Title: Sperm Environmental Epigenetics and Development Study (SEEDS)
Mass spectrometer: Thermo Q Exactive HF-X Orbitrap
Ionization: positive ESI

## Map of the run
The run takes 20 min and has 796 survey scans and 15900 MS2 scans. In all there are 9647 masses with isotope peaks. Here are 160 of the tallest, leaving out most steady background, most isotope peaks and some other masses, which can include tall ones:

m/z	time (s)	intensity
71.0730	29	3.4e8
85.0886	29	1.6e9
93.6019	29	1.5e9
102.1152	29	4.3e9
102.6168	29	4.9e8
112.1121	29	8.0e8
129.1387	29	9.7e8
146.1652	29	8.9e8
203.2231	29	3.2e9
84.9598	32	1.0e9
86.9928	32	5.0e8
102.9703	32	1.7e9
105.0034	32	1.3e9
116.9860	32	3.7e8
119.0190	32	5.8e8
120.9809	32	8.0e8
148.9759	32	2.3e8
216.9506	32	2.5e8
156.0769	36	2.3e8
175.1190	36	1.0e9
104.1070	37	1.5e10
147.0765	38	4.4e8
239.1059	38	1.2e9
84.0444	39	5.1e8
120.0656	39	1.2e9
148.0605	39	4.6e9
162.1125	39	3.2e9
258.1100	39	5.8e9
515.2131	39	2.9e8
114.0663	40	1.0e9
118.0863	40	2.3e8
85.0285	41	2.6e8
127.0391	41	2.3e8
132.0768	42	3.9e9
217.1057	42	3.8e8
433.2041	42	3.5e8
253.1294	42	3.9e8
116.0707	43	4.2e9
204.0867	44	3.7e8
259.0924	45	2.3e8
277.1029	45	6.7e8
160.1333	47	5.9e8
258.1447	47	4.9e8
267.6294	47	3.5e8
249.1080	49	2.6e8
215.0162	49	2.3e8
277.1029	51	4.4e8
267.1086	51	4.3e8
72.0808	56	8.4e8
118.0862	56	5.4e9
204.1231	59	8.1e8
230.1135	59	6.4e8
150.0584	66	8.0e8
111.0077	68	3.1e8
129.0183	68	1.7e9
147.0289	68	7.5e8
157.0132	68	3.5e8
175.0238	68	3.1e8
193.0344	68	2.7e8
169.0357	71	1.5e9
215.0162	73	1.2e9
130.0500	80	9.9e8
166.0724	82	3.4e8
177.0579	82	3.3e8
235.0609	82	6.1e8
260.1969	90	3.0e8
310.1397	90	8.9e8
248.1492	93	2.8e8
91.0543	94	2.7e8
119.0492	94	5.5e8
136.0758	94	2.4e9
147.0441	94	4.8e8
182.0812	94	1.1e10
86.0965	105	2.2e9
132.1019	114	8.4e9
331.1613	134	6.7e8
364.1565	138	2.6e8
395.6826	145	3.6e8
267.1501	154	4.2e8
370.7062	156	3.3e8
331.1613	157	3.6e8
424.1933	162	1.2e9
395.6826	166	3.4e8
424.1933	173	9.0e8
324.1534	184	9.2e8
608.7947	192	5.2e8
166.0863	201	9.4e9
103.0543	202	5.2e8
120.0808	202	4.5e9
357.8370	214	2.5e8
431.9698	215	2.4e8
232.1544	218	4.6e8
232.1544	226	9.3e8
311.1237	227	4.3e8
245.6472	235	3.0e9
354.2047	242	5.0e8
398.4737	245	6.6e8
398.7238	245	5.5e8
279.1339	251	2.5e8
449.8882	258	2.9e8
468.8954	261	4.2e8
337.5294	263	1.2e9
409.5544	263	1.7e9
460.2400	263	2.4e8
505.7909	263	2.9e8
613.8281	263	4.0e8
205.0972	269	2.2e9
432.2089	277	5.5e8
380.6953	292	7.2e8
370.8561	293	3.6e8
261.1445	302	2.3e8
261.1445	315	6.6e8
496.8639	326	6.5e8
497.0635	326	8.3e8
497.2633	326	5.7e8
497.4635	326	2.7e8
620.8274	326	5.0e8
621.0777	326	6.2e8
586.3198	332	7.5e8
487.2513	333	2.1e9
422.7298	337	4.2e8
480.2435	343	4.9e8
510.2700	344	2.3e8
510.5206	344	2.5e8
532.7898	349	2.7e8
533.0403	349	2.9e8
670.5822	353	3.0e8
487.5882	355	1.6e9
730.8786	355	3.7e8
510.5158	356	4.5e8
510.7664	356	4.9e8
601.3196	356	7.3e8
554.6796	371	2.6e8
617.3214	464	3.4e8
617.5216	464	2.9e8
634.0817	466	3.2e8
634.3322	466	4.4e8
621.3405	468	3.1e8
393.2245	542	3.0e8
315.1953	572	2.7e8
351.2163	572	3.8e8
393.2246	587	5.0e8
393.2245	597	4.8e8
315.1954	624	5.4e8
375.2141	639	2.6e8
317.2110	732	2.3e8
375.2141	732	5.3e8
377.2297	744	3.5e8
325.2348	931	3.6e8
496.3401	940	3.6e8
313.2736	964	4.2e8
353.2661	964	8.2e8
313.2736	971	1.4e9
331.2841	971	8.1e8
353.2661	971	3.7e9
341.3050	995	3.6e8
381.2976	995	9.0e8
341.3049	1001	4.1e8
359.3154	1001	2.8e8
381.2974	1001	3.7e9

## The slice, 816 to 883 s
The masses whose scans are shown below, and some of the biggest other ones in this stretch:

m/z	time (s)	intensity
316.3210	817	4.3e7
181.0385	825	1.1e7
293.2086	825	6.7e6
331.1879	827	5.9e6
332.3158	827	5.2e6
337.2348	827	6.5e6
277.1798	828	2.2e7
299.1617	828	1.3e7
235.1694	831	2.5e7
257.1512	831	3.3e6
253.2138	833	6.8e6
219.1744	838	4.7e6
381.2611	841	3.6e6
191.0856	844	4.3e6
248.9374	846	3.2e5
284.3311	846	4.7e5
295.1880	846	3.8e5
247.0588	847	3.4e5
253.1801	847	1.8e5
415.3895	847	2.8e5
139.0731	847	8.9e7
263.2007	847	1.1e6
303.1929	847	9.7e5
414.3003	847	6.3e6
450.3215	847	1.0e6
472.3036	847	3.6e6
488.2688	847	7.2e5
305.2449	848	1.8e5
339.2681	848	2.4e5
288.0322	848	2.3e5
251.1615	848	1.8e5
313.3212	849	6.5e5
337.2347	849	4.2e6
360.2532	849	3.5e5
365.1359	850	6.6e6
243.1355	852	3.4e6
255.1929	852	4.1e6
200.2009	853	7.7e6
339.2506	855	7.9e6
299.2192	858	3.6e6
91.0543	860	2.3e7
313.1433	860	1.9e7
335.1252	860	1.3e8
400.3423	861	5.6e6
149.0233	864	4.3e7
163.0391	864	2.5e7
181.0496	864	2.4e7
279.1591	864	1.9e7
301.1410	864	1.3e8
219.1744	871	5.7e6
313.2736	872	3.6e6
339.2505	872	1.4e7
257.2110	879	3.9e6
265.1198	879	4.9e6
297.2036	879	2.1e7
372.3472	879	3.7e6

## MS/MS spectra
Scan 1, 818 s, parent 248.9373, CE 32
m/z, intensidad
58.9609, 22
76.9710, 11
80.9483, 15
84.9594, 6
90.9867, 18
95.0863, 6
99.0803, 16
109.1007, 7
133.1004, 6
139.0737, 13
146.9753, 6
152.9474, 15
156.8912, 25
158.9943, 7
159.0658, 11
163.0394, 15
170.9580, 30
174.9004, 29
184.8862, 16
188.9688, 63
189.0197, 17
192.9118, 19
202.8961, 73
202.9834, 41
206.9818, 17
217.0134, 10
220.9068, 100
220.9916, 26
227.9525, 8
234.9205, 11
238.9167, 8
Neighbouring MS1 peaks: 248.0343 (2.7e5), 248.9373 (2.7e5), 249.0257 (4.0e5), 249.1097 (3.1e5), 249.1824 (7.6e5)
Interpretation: Reads as inorganic or metal-containing ion. (p = 0.80) The spectrum may be mixed.

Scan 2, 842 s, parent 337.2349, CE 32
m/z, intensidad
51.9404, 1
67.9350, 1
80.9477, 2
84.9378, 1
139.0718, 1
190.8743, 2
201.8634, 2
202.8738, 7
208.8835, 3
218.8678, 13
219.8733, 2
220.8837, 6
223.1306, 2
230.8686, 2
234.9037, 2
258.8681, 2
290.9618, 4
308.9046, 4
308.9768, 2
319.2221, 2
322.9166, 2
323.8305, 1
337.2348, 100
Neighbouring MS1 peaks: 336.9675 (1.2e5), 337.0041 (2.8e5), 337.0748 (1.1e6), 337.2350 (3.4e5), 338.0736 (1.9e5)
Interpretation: Best ion formula, uncertain: C18H34NaO4+. Another ion of the same compound would help confirm this. The spectrum may be mixed.

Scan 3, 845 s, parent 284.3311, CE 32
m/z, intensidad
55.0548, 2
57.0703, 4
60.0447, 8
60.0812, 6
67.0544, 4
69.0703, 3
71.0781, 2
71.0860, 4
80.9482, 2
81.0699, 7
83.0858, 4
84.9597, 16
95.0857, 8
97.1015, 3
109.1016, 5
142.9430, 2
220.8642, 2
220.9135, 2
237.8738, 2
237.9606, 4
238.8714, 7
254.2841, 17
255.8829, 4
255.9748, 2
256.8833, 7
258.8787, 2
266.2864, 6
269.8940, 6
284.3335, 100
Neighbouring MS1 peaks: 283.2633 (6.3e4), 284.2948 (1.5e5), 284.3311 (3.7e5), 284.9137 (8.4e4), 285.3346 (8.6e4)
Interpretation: Fragments with one fitting formula: 83.0858 C6H11+, 81.0699 C6H9+, 71.0860 C5H11+, 69.0703 C5H9+, 67.0544 C5H7+, 60.0812 C3H10N+, 60.0447 C2H6NO+, 57.0703 C4H9+, 55.0548 C4H7+. No formula scored well. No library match.

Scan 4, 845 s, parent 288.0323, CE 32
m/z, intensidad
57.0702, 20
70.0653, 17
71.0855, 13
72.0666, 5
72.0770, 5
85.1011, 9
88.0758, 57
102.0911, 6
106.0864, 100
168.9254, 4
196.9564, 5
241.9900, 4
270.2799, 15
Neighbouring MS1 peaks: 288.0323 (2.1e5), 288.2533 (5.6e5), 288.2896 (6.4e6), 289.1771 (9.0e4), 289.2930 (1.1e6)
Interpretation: Fragments with one fitting formula: 85.1011 C6H13+, 71.0855 C5H11+, 70.0653 C4H8N+, 57.0702 C4H9+. Commonly read as 70.0653 (proline immonium), though other structures fit. No formula scored well. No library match. The spectrum may be mixed.

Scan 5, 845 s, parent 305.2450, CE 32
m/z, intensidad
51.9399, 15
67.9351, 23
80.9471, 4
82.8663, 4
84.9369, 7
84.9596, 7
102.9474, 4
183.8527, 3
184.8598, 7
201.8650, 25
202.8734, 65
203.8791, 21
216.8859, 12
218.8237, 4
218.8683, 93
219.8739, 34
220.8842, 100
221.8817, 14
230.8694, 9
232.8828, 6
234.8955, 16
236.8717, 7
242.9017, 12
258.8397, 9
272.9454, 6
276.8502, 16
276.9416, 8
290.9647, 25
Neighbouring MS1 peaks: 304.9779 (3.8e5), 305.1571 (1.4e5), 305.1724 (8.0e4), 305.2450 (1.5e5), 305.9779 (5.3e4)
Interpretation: Ion formula C18H34NaO2+; adduct and structure open. Another ion of the same compound would help confirm this. Much of the strong signal is not assigned to this ion. The spectrum may be mixed.

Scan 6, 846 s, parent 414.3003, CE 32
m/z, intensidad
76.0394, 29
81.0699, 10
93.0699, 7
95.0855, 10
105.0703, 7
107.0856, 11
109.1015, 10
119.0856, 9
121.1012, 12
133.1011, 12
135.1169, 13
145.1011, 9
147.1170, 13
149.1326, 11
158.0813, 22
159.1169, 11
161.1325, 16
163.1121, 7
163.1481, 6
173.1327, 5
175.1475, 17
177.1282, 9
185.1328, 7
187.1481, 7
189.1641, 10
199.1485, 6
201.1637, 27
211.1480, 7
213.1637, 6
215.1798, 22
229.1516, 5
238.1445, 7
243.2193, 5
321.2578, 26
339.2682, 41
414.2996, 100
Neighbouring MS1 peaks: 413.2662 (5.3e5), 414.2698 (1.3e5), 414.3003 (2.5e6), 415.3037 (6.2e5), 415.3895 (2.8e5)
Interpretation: Ion formula C26H40NO3+; adduct and structure open. (p = 1.00). Likely class: Steroids and steroid derivatives.
Fragment ions: 76.0394 C2H6NO2+; 81.0699 C6H9+; 93.0699 C7H9+; 95.0855 C7H11+; 105.0703 C8H9+; 107.0856 C8H11+; 109.1015 C8H13+; 119.0856 C9H11+; 121.1012 C9H13+; 133.1011 C10H13+; 135.1169 C10H15+; 145.1011 C11H13+; 147.1170 C11H15+; 149.1326 C11H17+; 158.0813 C7H12NO3+; 159.1169 C12H15+; 161.1325 C12H17+; 163.1121 C11H15O+; 163.1481 C12H19+; 173.1327 C13H17+; 175.1475 C13H19+; 177.1282 C12H17O+; 185.1328 C14H17+; 187.1481 C14H19+; 189.1641 C14H21+; 199.1485 C15H19+; 201.1637 C15H21+; 211.1480 C16H19+; 213.1637 C16H21+; 215.1798 C16H23+; 238.1445 C13H20NO3+; 321.2578 C24H33+ loss of C2H7NO3; 339.2682 C24H35O+ loss of C2H5NO2; 414.2996 C26H40NO3+ (precursor)

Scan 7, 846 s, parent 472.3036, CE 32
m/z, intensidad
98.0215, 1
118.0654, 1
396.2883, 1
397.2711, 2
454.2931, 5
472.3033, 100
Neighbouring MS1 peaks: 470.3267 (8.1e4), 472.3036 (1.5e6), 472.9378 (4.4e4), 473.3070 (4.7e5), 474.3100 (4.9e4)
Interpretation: [M+Na]+ of C26H43NO5; best candidate, uncertain: glycodeoxycholic acid, CC(CCC(=O)NCC(=O)O)C1CCC2C3CCC4CC(O)CCC4(C)C3CC(O)C12C. (p = 0.55). Likely class: Steroids and steroid derivatives.
Fragment ions: 98.0215 C2H5NNaO2+; 118.0654 C8H8N+; 396.2883 C24H39NNaO2+ loss of C2H4O3; 397.2711 C24H38NaO3+ loss of C2H5NO2; 454.2931 C26H41NNaO4+ loss of H2O; 472.3033 C26H43NNaO5+ (precursor)
Structure candidates for C26H43NO5 [M+Na]+, most likely first: glycodeoxycholic acid, CC(CCC(=O)NCC(=O)O)C1CCC2C3CCC4CC(O)CCC4(C)C3CC(O)C12C (0.55); Glycoursodeoxycholic acid, CC(CCC(=O)NCC(=O)O)C1CCC2C3C(O)CC4CC(O)CCC4(C)C3CCC12C (0.07); Glycohyodeoxycholic acid, CC(CCC(=O)NCC(=O)O)C1CCC2C3CC(O)C4CC(O)CCC4(C)C3CCC12C (0.04); other (0.34)

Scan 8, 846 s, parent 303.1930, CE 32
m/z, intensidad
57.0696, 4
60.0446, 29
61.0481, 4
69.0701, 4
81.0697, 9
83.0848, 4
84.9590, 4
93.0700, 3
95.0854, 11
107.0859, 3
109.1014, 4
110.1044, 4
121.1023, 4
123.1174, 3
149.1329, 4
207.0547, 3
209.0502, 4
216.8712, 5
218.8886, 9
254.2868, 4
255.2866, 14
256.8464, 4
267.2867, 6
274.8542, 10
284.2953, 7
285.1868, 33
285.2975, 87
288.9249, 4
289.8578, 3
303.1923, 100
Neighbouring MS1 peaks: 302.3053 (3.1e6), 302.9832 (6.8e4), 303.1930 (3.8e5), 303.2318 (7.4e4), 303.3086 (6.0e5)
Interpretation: Best ion formula, uncertain: C17H28NaO3+. Another ion of the same compound would help confirm this. The spectrum may be mixed.

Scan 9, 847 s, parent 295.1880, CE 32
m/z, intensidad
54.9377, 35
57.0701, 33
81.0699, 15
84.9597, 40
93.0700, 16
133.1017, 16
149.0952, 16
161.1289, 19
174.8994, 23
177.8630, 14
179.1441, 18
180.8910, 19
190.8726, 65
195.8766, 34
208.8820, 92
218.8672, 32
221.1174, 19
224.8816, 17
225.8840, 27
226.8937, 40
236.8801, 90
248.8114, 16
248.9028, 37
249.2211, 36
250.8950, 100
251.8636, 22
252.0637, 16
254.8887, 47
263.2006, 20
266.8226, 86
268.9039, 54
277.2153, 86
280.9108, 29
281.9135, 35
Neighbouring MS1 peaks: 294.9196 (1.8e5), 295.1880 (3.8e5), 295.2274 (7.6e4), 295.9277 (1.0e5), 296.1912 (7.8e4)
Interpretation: Reads as inorganic or metal-containing ion. (p = 0.80) The spectrum may be mixed.

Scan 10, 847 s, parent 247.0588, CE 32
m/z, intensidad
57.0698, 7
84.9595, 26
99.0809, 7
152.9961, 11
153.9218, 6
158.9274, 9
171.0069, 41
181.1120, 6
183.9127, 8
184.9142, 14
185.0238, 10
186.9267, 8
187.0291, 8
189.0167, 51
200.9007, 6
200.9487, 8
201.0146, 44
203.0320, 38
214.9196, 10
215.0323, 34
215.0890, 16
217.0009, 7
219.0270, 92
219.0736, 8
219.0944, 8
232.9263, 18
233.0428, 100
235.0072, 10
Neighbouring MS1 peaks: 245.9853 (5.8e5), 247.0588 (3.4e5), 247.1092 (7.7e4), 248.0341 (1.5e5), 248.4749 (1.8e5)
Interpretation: Losses from the precursor: C2H4 to 219.0270, CH4O to 215.0323. Fragments with one fitting formula: 57.0698 C4H9+. No formula scored well. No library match.

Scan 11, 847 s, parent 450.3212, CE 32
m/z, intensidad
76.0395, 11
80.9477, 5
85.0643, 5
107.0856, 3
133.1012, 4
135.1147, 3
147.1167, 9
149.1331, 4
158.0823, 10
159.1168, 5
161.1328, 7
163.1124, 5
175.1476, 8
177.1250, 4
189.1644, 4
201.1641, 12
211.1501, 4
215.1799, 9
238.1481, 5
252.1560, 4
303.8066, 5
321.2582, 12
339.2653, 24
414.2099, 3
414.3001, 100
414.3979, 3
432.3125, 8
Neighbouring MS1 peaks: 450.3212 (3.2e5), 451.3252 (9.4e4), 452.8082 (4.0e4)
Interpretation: Appears at about the same time as scan 7, and together they fit one molecule, C26H43NO5, as [M+Na]+ there and [M+H]+ here. From this scan alone: C26H43NO5, seen as [M+H]+. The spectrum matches Glycoursodeoxycholic acid, CC(CCC(=O)NCC(=O)O)C1CCC2C3C(O)CC4CC(O)CCC4(C)C3CCC12C (MSI level 2). Belongs to Steroids and steroid derivatives.
Fragment ions: 76.0395 C2H6NO2+; 149.1331 C11H17+; 158.0823 C7H12NO3+ from *C(C)CCC(=O)NCC(=O)O; 161.1328 C12H17+; 175.1476 C13H19+; 189.1644 C14H21+; 201.1641 C15H21+; 215.1799 C16H23+; 321.2582 C24H33+; 414.3001 C26H40NO3+ loss of 2 H2O; 432.3125 C26H42NO4+ loss of H2O

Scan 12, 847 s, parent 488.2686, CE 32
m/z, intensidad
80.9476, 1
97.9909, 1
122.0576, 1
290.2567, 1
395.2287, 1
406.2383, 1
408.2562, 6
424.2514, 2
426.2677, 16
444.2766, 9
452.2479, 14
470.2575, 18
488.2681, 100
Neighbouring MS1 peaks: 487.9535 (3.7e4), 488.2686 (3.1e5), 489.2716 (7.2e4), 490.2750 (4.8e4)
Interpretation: Losses from the precursor: H2O to 470.2575, 2 H2O to 452.2479. Candidate ion formulas, none certain: C24H42NO7S+ 0.24. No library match.

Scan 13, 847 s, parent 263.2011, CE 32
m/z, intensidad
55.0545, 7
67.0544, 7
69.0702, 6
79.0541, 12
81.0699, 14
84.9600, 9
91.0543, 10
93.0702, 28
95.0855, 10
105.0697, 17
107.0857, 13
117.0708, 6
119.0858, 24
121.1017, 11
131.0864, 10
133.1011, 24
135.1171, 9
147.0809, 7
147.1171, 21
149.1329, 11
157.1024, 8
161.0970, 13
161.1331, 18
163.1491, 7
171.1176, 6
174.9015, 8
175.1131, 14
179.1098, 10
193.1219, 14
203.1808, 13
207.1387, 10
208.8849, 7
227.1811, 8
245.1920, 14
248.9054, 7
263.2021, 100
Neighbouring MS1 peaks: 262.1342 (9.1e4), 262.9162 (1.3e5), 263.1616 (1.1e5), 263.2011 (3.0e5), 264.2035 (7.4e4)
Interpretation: Tentatively the lipid FA 17:3;O (C17H28O3, [M+H-H2O]+). (p = 0.67) The spectrum may be mixed.
Fragment ions: 55.0545 C4H7+; 67.0544 C5H7+; 69.0702 C5H9+; 79.0541 C6H7+; 81.0699 C6H9+; 91.0543 C7H7+; 93.0702 C7H9+; 95.0855 C7H11+; 105.0697 C8H9+; 107.0857 C8H11+; 117.0708 C9H9+; 119.0858 C9H11+; 121.1017 C9H13+; 131.0864 C10H11+; 133.1011 C10H13+; 135.1171 C10H15+; 147.0809 C10H11O+; 147.1171 C11H15+; 149.1329 C11H17+; 161.0970 C11H13O+; 161.1331 C12H17+; 163.1491 C12H19+; 193.1219 C12H17O2+ loss of C5H10; 207.1387 C13H19O2+ loss of C4H8; 263.2021 C17H27O2+ (precursor)

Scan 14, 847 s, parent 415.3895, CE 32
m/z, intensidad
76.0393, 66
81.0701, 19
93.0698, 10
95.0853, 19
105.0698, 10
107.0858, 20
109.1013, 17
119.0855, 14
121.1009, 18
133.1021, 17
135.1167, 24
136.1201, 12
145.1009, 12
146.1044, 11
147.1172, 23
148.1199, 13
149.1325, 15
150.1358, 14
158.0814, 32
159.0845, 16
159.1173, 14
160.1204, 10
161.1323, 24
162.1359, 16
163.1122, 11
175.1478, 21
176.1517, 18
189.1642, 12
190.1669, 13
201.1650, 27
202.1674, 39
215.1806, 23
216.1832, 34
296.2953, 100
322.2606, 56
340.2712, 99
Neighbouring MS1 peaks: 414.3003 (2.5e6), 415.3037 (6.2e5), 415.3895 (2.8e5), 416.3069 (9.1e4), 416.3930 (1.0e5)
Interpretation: Ion formula C24H51N2O3+; adduct and structure open. This scan alone may not settle the call. (p = 0.96) The spectrum may be mixed.
Fragment ions: 76.0393 C2H6NO2+; 81.0701 C6H9+; 93.0698 C7H9+; 95.0853 C7H11+; 105.0698 C8H9+; 107.0858 C8H11+; 109.1013 C8H13+; 119.0855 C9H11+; 121.1009 C9H13+; 133.1021 C10H13+; 135.1167 C10H15+; 145.1009 C11H13+; 147.1172 C11H15+; 149.1325 C11H17+; 158.0814 C7H12NO3+; 159.1173 C12H15+; 161.1323 C12H17+; 163.1122 C11H15O+; 175.1478 C13H19+; 189.1642 C14H21+; 215.1806 C16H23+; 296.2953 C19H38NO+

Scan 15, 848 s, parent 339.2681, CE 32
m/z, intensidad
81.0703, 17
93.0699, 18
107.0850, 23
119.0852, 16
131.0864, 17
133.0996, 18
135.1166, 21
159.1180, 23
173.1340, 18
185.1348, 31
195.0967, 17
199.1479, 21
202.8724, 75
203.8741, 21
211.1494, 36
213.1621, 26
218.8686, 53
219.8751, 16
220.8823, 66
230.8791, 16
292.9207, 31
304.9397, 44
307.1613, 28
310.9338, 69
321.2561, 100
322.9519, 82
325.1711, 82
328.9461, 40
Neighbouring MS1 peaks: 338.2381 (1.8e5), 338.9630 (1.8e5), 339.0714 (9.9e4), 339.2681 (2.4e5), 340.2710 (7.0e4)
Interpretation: Ion formula C24H35O+; adduct and structure open. Possibly formed in the source. The spectrum may be mixed.

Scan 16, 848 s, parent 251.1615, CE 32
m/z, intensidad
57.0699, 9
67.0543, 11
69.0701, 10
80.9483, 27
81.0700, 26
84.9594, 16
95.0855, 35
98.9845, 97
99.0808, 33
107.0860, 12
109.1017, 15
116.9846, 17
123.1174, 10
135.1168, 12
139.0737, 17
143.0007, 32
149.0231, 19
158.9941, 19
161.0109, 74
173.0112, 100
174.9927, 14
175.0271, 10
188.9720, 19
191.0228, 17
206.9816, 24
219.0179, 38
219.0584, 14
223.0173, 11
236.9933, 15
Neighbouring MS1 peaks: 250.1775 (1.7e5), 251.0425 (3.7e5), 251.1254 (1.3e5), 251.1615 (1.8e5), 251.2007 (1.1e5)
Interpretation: Fragments with one fitting formula: 123.1174 C9H15+, 109.1017 C8H13+, 99.0808 C6H11O+, 95.0855 C7H11+, 81.0700 C6H9+, 69.0701 C5H9+, 67.0543 C5H7+, 57.0699 C4H9+. No formula scored well. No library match. The spectrum may be mixed.

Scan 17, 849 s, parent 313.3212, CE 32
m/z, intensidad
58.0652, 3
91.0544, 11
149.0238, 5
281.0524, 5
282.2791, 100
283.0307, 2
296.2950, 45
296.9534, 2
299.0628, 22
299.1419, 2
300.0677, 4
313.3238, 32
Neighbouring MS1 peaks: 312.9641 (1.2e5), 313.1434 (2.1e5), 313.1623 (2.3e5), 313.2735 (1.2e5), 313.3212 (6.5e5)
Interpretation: C19H41N2O+; most likely C19H40N2O as [M+H]+. No structure assigned. (p = 0.94).
Fragment ions: 91.0544 C7H7+; 282.2791 C18H36NO+ loss of CH5N; 296.2950 C19H38NO+ loss of NH3; 313.3238 C19H41N2O+ (precursor)

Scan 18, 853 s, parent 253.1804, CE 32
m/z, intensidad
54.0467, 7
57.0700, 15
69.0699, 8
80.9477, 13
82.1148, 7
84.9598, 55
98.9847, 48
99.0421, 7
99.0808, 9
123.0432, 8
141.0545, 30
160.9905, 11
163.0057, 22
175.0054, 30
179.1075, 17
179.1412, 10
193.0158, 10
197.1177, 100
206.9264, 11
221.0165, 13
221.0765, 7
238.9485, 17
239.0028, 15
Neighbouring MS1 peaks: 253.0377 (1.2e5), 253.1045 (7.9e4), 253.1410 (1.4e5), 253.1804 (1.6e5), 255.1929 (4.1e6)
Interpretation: Best ion formula, uncertain: C15H25O3+. Another ion of the same compound would help confirm this. The spectrum may be mixed.

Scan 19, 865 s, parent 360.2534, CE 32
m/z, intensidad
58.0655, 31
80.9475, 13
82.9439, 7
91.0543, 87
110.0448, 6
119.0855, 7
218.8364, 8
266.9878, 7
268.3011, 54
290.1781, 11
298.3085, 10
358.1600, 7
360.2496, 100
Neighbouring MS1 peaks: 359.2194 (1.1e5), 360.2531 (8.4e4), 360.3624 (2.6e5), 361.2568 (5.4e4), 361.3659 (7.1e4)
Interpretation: Fragments with one fitting formula: 119.0855 C9H11+, 91.0543 C7H7+, 58.0655 C3H8N+. Commonly read as 91.0543 (benzyl or tropylium), though other structures fit. No formula scored well. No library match. The spectrum may be mixed.

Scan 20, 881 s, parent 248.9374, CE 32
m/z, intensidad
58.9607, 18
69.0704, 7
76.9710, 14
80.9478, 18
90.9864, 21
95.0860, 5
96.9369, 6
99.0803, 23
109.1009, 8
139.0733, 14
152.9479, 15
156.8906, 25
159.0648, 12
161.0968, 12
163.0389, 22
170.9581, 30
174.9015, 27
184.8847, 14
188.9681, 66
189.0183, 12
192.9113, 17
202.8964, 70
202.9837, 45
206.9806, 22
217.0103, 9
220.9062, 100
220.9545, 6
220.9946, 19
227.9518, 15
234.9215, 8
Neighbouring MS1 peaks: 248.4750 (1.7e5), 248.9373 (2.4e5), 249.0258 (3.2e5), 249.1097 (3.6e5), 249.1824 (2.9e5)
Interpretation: Reads as inorganic or metal-containing ion. (p = 0.80) The spectrum may be mixed.

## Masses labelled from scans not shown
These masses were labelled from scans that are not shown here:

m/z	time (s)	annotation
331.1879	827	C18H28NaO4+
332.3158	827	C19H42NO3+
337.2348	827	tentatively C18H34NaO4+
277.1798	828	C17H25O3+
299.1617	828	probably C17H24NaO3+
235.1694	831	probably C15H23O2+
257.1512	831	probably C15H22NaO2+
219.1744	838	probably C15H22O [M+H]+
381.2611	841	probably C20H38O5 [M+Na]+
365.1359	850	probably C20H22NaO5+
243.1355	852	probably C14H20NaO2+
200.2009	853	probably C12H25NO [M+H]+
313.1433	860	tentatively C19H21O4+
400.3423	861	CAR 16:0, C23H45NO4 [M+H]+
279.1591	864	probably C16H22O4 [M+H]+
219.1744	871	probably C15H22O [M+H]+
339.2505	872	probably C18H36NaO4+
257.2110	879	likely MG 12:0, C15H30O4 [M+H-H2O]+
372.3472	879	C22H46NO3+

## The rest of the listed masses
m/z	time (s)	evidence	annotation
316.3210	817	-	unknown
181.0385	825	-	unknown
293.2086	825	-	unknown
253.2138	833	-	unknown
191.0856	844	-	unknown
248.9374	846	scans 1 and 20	probably an inorganic or metal-containing ion
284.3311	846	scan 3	unknown
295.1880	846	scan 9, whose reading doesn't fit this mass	unknown
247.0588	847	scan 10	unknown
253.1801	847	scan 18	tentatively C15H25O3+ (the spectrum may be mixed)
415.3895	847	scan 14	probably C24H51N2O3+ (the spectrum may be mixed)
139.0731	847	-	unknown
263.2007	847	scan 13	tentatively FA 17:3;O, C17H28O3 [M+H-H2O]+ (the spectrum may be mixed)
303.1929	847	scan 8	tentatively C17H28NaO3+ (the spectrum may be mixed)
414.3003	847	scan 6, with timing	probably [M+H-2H2O]+ of the molecule that gives 450.3215 (putatively Glycoursodeoxycholic acid)
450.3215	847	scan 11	putatively Glycoursodeoxycholic acid, C26H43NO5 [M+H]+
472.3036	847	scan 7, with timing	tentatively glycodeoxycholic acid, C26H43NO5 [M+Na]+, though it may just be [M+Na]+ of the molecule that gives 450.3215 (putatively Glycoursodeoxycholic acid)
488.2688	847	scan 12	unknown
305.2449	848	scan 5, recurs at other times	probably C18H34NaO2+ (the spectrum may be mixed) (perhaps background, or a peak's tail)
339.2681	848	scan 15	probably C24H35O+ (the spectrum may be mixed)
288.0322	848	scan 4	unknown
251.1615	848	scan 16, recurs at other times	unknown (perhaps background, or a peak's tail)
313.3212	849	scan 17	probably C19H40N2O [M+H]+
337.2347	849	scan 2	tentatively C18H34NaO4+ (the spectrum may be mixed)
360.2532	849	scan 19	unknown
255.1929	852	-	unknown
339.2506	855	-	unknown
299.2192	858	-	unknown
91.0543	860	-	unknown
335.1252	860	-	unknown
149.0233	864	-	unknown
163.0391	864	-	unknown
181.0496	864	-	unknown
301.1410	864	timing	probably [M+Na]+ of the molecule that gives 279.1591 (C16H22O4)
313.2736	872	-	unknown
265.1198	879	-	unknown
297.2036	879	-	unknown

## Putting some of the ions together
- At 847 s, 2 masses probably come from one molecule, putatively Glycoursodeoxycholic acid (C26H43NO5): 450.3215 [M+H]+ and 414.3003 [M+H-2H2O]+.
- At 864 s, 2 masses probably come from one molecule, C16H22O4: 279.1591 [M+H]+ and 301.1410 [M+Na]+.